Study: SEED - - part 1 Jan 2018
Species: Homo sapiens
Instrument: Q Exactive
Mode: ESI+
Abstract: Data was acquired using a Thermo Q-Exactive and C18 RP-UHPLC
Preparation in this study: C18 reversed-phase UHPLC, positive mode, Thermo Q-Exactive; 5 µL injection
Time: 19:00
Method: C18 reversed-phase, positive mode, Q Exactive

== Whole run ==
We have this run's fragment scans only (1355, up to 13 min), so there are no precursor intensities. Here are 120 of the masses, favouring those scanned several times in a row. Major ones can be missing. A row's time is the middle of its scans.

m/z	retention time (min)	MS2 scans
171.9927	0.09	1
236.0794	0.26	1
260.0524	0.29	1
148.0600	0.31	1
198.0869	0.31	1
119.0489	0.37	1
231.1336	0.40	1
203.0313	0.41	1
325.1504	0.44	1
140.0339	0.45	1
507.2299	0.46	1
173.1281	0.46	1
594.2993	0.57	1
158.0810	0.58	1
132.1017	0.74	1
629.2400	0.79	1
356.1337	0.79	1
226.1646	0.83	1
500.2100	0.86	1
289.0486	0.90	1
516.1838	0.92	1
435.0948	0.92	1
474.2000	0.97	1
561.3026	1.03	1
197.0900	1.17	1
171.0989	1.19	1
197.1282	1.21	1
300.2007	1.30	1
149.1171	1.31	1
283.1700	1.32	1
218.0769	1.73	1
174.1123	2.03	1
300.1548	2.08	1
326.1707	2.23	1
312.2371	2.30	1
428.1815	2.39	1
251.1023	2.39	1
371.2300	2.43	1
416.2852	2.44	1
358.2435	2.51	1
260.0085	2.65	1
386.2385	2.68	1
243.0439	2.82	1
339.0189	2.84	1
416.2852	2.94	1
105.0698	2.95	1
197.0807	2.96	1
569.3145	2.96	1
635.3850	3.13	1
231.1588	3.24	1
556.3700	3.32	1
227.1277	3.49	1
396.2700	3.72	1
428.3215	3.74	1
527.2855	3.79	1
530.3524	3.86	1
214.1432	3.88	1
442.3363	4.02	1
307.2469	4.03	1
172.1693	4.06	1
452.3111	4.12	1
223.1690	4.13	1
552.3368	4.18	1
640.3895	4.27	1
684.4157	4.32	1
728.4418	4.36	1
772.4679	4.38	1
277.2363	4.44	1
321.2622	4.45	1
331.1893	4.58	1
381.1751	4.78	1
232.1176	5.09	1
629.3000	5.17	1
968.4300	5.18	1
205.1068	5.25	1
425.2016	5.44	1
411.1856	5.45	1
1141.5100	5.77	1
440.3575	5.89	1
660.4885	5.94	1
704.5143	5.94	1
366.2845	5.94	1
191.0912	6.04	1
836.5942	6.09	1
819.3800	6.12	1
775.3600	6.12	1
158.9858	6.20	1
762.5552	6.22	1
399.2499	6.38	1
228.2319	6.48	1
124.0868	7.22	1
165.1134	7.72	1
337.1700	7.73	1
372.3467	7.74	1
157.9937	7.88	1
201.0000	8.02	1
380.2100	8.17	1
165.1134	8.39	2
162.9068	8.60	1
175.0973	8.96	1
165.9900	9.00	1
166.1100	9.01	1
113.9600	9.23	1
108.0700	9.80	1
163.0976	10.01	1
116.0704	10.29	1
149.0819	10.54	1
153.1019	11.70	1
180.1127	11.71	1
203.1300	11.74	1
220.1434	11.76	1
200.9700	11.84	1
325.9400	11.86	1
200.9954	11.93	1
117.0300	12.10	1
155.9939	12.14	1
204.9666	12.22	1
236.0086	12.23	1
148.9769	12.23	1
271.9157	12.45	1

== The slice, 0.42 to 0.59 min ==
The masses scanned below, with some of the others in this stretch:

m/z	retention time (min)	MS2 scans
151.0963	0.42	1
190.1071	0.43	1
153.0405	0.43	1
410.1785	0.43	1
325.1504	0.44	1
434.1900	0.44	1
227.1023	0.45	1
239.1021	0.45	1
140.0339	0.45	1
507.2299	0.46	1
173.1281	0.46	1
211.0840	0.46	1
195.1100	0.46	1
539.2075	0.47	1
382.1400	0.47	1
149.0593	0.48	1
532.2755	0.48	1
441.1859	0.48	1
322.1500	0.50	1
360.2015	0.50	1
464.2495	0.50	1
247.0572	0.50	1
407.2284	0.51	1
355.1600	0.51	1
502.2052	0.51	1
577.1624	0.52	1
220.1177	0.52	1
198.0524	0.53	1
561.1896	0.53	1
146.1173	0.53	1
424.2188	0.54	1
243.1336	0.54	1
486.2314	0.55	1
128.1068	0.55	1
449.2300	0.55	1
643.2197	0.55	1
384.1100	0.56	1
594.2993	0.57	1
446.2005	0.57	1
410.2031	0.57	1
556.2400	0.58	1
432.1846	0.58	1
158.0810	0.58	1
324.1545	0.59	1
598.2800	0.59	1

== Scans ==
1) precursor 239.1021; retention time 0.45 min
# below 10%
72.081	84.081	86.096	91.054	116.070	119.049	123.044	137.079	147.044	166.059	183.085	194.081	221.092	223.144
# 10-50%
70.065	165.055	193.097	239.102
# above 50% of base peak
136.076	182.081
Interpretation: Assigned ions: 182.081 C9H12NO3+, 165.055 C9H9O3+, 136.076 C8H10NO+. Neutral formula C11H14N2O4 ([M+H]+); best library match Gly-Tyr, SMILES NCC(=O)NC(Cc1ccc(O)cc1)C(=O)O. Compound class: Carboxylic acids and derivatives.

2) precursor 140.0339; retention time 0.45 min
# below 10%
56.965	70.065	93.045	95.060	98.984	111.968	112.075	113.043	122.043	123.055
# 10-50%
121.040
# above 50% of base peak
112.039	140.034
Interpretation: C6H6NO3+; most likely C6H5NO3 as [M+H]+. No structure assigned.

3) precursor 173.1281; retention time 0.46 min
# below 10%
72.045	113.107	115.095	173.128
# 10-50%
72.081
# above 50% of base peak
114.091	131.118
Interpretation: Level 2: N-(4-acetamidobutyl)acetamide | C8H16N2O2 | [M+H]+ | CC(=O)NCCCCNC(C)=O. Belongs to Carboxylic acids and derivatives.

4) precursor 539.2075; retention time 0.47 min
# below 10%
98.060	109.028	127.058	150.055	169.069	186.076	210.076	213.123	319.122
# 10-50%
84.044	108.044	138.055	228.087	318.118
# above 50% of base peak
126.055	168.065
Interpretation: C21H35N2O14+; most likely C21H34N2O14 as [M+H]+. No structure assigned. Likely class: Organooxygen compounds.
Structure candidates for C21H34N2O14 [M+H]+, most likely first: (DAG)(NAM)-None, CC(=O)NC1C(OC2C(CO)OC(O)C(NC(C)=O)C2OC(C)C(=O)O)OC(COC(C)=O)C(O)C1O 0.12; CC(=O)NC1C(O)OC(CO)C(OC2OC(COC(C)=O)C(O)C(OC(C)C(=O)O)C2NC(C)=O)C1O (in silico) 0.08; (NAG)(DAM)-None, CC(=O)NC1C(OC2C(COC(C)=O)OC(O)C(NC(C)=O)C2OC(C)C(=O)O)OC(CO)C(O)C1O 0.05; none of these 0.75

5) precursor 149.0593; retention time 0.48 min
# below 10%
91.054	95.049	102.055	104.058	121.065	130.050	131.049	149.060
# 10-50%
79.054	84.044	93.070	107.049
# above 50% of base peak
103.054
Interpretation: Fragments: 107.049 C7H7O+, 103.054 C8H7+. C9H9O2+; most likely C9H8O2 as [M+H]+. No structure assigned.

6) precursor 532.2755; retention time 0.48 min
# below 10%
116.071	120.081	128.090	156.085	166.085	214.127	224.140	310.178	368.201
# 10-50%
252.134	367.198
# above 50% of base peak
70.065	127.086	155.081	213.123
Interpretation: Ion formula probably C26H38N5O7+.

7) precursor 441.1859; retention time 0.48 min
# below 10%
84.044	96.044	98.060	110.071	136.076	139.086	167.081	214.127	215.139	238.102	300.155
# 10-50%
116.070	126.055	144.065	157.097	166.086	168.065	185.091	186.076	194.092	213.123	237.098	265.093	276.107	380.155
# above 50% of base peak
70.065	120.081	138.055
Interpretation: Peaks explained: 213.123 C10H17N2O3+, 138.055 C7H8NO2+, 120.081 C8H10N+, 70.065 C4H8N+. C20H29N2O9+; most likely C20H28N2O9 as [M+H]+. No structure assigned.
Structure candidates for C20H28N2O9 [M+H]+, most likely first: CC(=O)NC1C(O)OC(CO)C(O)C1OC(C)C(=O)NC(Cc1ccccc1)C(=O)O (in silico) 0.12; none of these 0.88

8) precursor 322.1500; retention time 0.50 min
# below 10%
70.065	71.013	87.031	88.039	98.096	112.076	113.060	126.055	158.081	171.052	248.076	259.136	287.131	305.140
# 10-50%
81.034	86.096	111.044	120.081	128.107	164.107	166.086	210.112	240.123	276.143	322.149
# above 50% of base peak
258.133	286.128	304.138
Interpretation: C13H24NO8+; most likely C13H23NO8 as [M+H]+. No structure assigned. Likely class: Carboxylic acids and derivatives.

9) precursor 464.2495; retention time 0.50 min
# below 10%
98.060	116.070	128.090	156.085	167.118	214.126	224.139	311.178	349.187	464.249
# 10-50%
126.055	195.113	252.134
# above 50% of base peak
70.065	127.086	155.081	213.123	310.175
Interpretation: Assigned product ions: 310.175 C15H24N3O4+, 213.123 C10H17N2O3+, 155.081 C7H11N2O2+, 127.086 C6H11N2O+. Likely NCC(=O)N1CCCC1C(=O)N1CCCC1C(=O)N1CCCC1C(=O)N1CCCC1C(=O)O or a close isomer (C22H33N5O6, [M+H]+). Likely class: Polypeptides.

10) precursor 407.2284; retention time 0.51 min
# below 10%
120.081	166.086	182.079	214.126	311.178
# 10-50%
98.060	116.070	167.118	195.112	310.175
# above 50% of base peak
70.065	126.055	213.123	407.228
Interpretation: C20H31N4O5+; most likely C20H30N4O5 as [M+H]+. No structure assigned.
Structure candidates for C20H30N4O5 [M+H]+, most likely first: O=C(O)C1CCCN1C(=O)C1CCCN1C(=O)C1CCCN1C(=O)C1CCCN1 (in silico) 0.22; O=C(OC(=O)C1CCCN1C(=O)C1CCCN1)C1CCCN1C(=O)C1CCCN1 0.04; none of these 0.74

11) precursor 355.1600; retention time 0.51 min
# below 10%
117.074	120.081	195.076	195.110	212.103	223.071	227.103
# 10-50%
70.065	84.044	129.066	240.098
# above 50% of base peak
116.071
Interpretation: C15H23N4O6+; most likely C15H22N4O6 as [M+H]+. No structure assigned. Likely class: Polypeptides.
Structure candidates for C15H22N4O6 [M+H]+, most likely first: NC(=O)CCC(NC(=O)C1CCC(=O)N1)C(=O)N1CCCC1C(=O)O (in silico) 0.22; none of these 0.78

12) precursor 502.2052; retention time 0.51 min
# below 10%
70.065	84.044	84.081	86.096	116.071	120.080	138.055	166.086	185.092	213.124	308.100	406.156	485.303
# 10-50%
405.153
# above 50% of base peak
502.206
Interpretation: Comes out with scan 9, and together they fit one molecule, C22H33N5O6, as [M+H]+ there and [M+K]+ here. [M+K]+ of C22H33N5O6; a weak lead is NCC(=O)N1CCCC1C(=O)N1CCCC1C(=O)N1CCCC1C(=O)N1CCCC1C(=O)O or something close to it. Likely class: Polypeptides. This ion alone may not settle the call.

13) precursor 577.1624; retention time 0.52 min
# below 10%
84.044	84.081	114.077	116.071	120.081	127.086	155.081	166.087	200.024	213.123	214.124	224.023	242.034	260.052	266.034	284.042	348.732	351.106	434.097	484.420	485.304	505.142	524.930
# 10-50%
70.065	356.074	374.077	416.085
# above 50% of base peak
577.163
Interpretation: Elutes with scan 4, and together they fit one molecule, C21H34N2O14, as [M+H]+ there and [M+K]+ here. That would make the ion C21H34KN2O14+.

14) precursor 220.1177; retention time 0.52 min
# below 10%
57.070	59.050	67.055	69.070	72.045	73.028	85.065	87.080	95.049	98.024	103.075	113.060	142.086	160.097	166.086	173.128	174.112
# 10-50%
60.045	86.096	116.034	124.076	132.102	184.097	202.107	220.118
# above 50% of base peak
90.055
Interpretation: [M+H]+, C9H17NO5, CC(C)(CO)C(O)C(=O)NCCC(=O)O, pantothenic acid [level 2] Stereochemistry is not determined. (Organic oxygen compounds / Organooxygen compounds)

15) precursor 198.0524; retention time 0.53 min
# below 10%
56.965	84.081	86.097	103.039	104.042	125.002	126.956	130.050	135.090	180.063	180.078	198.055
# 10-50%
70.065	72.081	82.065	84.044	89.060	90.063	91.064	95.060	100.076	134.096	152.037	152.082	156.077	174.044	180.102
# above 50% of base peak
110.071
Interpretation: Ion formula probably C7H13KNO3+. This ion alone may not settle the call.

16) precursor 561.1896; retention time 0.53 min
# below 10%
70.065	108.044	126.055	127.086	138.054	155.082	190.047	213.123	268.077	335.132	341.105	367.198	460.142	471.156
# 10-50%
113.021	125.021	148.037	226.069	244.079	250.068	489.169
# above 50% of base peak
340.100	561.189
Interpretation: Comes out with scan 4, and the two masses fit one molecule, C21H34N2O14, as [M+H]+ there and [M+Na]+ here. The ion is then C21H34N2NaO14+.
Structure candidates for C21H34N2O14 [M+Na]+, most likely first: CC(=O)NC1C(O)OC(CO)C(OC2OC(COC(C)=O)C(O)C(OC(C)C(=O)O)C2NC(C)=O)C1O (in silico) 0.13; (NAG)(DAM)-None, CC(=O)NC1C(OC2C(COC(C)=O)OC(O)C(NC(C)=O)C2OC(C)C(=O)O)OC(CO)C(O)C1O 0.12; (DAG)(NAM)-None, CC(=O)NC1C(OC2C(CO)OC(O)C(NC(C)=O)C2OC(C)C(=O)O)OC(COC(C)=O)C(O)C1O 0.04; none of these 0.71

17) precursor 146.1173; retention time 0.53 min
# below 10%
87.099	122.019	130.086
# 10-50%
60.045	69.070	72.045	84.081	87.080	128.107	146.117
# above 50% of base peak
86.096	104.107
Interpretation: Ion formula C7H16NO2+; adduct and structure open.

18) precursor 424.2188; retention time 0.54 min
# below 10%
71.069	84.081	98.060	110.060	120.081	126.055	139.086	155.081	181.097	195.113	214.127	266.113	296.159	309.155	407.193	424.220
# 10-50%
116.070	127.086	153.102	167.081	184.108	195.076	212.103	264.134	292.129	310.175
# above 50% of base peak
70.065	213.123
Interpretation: Fragment formulas: 213.123 C10H17N2O3+, 70.065 C4H8N+. C19H30N5O6+; most likely C19H29N5O6 as [M+H]+. No structure assigned. Likely class: Polypeptides.
Structure candidates for C19H29N5O6 [M+H]+, most likely first: NC(=O)CC(N)C(=O)N1CCCC1C(=O)N1CCCC1C(=O)N1CCCC1C(=O)O (in silico) 0.14; none of these 0.86

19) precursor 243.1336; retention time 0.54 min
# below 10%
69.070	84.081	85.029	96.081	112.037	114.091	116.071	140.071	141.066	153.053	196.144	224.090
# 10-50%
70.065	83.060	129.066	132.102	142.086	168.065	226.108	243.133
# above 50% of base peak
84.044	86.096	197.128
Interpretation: Level 3: related to the [M+H]+ ion of Pyroglutamylvaline, CC(C)C(NC(=O)C1CCC(=O)N1)C(=O)O, with +CH2 (+14.0157 Da). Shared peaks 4, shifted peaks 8. Formula C11H18N2O4, [M+H]+. The link is tentative.

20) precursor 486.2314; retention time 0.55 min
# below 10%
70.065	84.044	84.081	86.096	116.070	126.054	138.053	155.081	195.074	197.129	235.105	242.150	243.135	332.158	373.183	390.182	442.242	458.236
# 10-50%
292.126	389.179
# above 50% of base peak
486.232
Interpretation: Elutes with scan 9, and together they fit one molecule, C22H33N5O6, as [M+H]+ there and [M+Na]+ here. Likely NCC(=O)N1CCCC1C(=O)N1CCCC1C(=O)N1CCCC1C(=O)N1CCCC1C(=O)O or a close isomer (C22H33N5O6, [M+Na]+). Likely class: Polypeptides.

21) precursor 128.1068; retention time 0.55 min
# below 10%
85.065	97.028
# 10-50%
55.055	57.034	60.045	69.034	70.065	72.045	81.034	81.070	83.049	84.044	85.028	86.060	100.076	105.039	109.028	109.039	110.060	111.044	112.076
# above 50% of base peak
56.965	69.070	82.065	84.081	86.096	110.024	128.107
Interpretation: Ion formula C7H14NO+; adduct and structure open.
Structure candidates, most likely first: 1-acetylpiperidine, CC(=O)N1CCCCC1 as [M+H]+ 0.17; 3-Amino-5-methylhexanoic acid, CC(C)CC(N)CC(=O)O as [M+H-H2O]+ 0.04; none of these 0.79

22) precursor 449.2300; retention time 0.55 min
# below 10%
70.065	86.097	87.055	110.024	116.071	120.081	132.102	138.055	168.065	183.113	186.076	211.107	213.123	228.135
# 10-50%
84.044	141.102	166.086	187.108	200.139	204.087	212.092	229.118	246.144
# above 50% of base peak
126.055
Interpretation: Fragments with one fitting formula: 141.102 C7H13N2O+, 126.055 C6H8NO2+, 87.055 C3H7N2O+, 84.044 C4H6NO+, 70.065 C4H8N+. Candidate ion formulas, none certain: C20H37N2O7S+ 0.40. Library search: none.

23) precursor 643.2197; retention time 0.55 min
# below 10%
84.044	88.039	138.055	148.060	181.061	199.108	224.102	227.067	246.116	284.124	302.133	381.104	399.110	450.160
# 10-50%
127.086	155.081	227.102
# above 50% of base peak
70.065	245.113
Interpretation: Peaks explained: 245.113 C10H17N2O5+, 227.102 C10H15N2O4+, 155.081 C7H11N2O2+, 70.065 C4H8N+. C25H35N6O14+; most likely C25H34N6O14 as [M+H]+. No structure assigned.
Structure candidates for C25H34N6O14 [M+H]+, most likely first: O=C(O)CCC(NC(=O)C1CCCN1C(=O)C(CC(=O)O)NC(=O)CNC(=O)C(CC(=O)O)NC(=O)C1CCC(=O)N1)C(=O)O (in silico) 0.11; CC=C(NC(=O)C(CC(=O)O)NC(=O)CNC=O)C(=O)NC(CC(=O)O)C(=O)N1CCCC1C(=O)NC(CCC(=O)O)C(=O)O (in silico) 0.05; none of these 0.84

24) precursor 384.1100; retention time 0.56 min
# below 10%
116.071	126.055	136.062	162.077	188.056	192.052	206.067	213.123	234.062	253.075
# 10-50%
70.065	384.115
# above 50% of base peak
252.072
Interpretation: Fragments with one fitting formula: 162.077 C7H8N5+, 136.062 C5H6N5+, 126.055 C6H8NO2+, 70.065 C4H8N+. No confident formula. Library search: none.

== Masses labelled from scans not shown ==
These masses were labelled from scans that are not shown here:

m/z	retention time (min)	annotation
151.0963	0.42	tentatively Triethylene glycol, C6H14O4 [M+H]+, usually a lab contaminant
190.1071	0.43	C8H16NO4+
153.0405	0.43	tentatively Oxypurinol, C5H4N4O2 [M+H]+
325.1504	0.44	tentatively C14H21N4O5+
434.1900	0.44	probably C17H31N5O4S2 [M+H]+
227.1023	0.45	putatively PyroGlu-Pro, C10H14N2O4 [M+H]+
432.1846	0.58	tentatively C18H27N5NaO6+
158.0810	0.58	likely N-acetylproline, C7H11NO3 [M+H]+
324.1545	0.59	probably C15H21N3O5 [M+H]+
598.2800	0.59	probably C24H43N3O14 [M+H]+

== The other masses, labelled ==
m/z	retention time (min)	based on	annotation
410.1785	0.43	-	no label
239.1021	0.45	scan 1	putatively Gly-Tyr, C11H14N2O4 [M+H]+
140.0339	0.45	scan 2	probably C6H5NO3 [M+H]+
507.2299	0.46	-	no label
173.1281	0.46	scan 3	putatively N-(4-acetamidobutyl)acetamide, C8H16N2O2 [M+H]+
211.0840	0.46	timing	probably [M+K]+ of the molecule that gives 173.1281 (putatively N-(4-acetamidobutyl)acetamide)
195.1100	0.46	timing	probably [M+Na]+ of the molecule that gives 173.1281 (putatively N-(4-acetamidobutyl)acetamide)
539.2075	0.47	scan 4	probably C21H34N2O14 [M+H]+
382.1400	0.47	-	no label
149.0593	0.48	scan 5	probably C9H8O2 [M+H]+
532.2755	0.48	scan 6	tentatively C26H38N5O7+
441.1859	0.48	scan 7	probably C20H28N2O9 [M+H]+
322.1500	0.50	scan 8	probably C13H23NO8 [M+H]+
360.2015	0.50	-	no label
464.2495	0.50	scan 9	likely NCC(=O)N1CCCC1C(=O)N1CCCC1C(=O)N1CCCC1C(=O)N1CCCC1C(=O)O or an isomer, C22H33N5O6 [M+H]+
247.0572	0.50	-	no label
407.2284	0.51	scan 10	probably C20H30N4O5 [M+H]+
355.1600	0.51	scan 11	probably C15H22N4O6 [M+H]+
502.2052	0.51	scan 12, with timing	probably [M+K]+ of the molecule that gives 464.2495 (C22H33N5O6)
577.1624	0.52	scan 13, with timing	probably [M+K]+ of the molecule that gives 539.2075 (C21H34N2O14)
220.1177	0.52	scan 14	putatively pantothenic acid, C9H17NO5 [M+H]+
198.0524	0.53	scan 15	tentatively C7H13KNO3+
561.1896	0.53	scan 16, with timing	probably [M+Na]+ of the molecule that gives 539.2075 (C21H34N2O14)
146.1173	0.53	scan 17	C7H16NO2+
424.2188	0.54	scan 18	probably C19H29N5O6 [M+H]+
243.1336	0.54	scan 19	probably C11H18N2O4 [M+H]+
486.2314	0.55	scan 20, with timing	probably [M+Na]+ of the molecule that gives 464.2495 (C22H33N5O6)
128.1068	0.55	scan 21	C7H14NO+
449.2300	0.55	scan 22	no label
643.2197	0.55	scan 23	probably C25H34N6O14 [M+H]+
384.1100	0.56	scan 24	no label
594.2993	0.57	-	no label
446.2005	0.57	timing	probably [M+Na]+ of the molecule that gives 424.2188 (C19H29N5O6)
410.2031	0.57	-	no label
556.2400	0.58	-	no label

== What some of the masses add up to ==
- At 0.46 min, 3 masses probably come from one molecule, putatively N-(4-acetamidobutyl)acetamide (C8H16N2O2): 173.1281 [M+H]+, 195.1100 [M+Na]+ and 211.0840 [M+K]+.
- At 0.47 min, 3 masses probably come from one molecule, C21H34N2O14: 539.2075 [M+H]+, 561.1896 [M+Na]+ and 577.1624 [M+K]+.
- At 0.50 min, 3 masses probably come from one molecule, likely NCC(=O)N1CCCC1C(=O)N1CCCC1C(=O)N1CCCC1C(=O)N1CCCC1C(=O)O or an isomer (C22H33N5O6): 464.2495 [M+H]+, 486.2314 [M+Na]+ and 502.2052 [M+K]+.
- At 0.54 min, 2 masses probably come from one molecule, C19H29N5O6: 424.2188 [M+H]+ and 446.2005 [M+Na]+.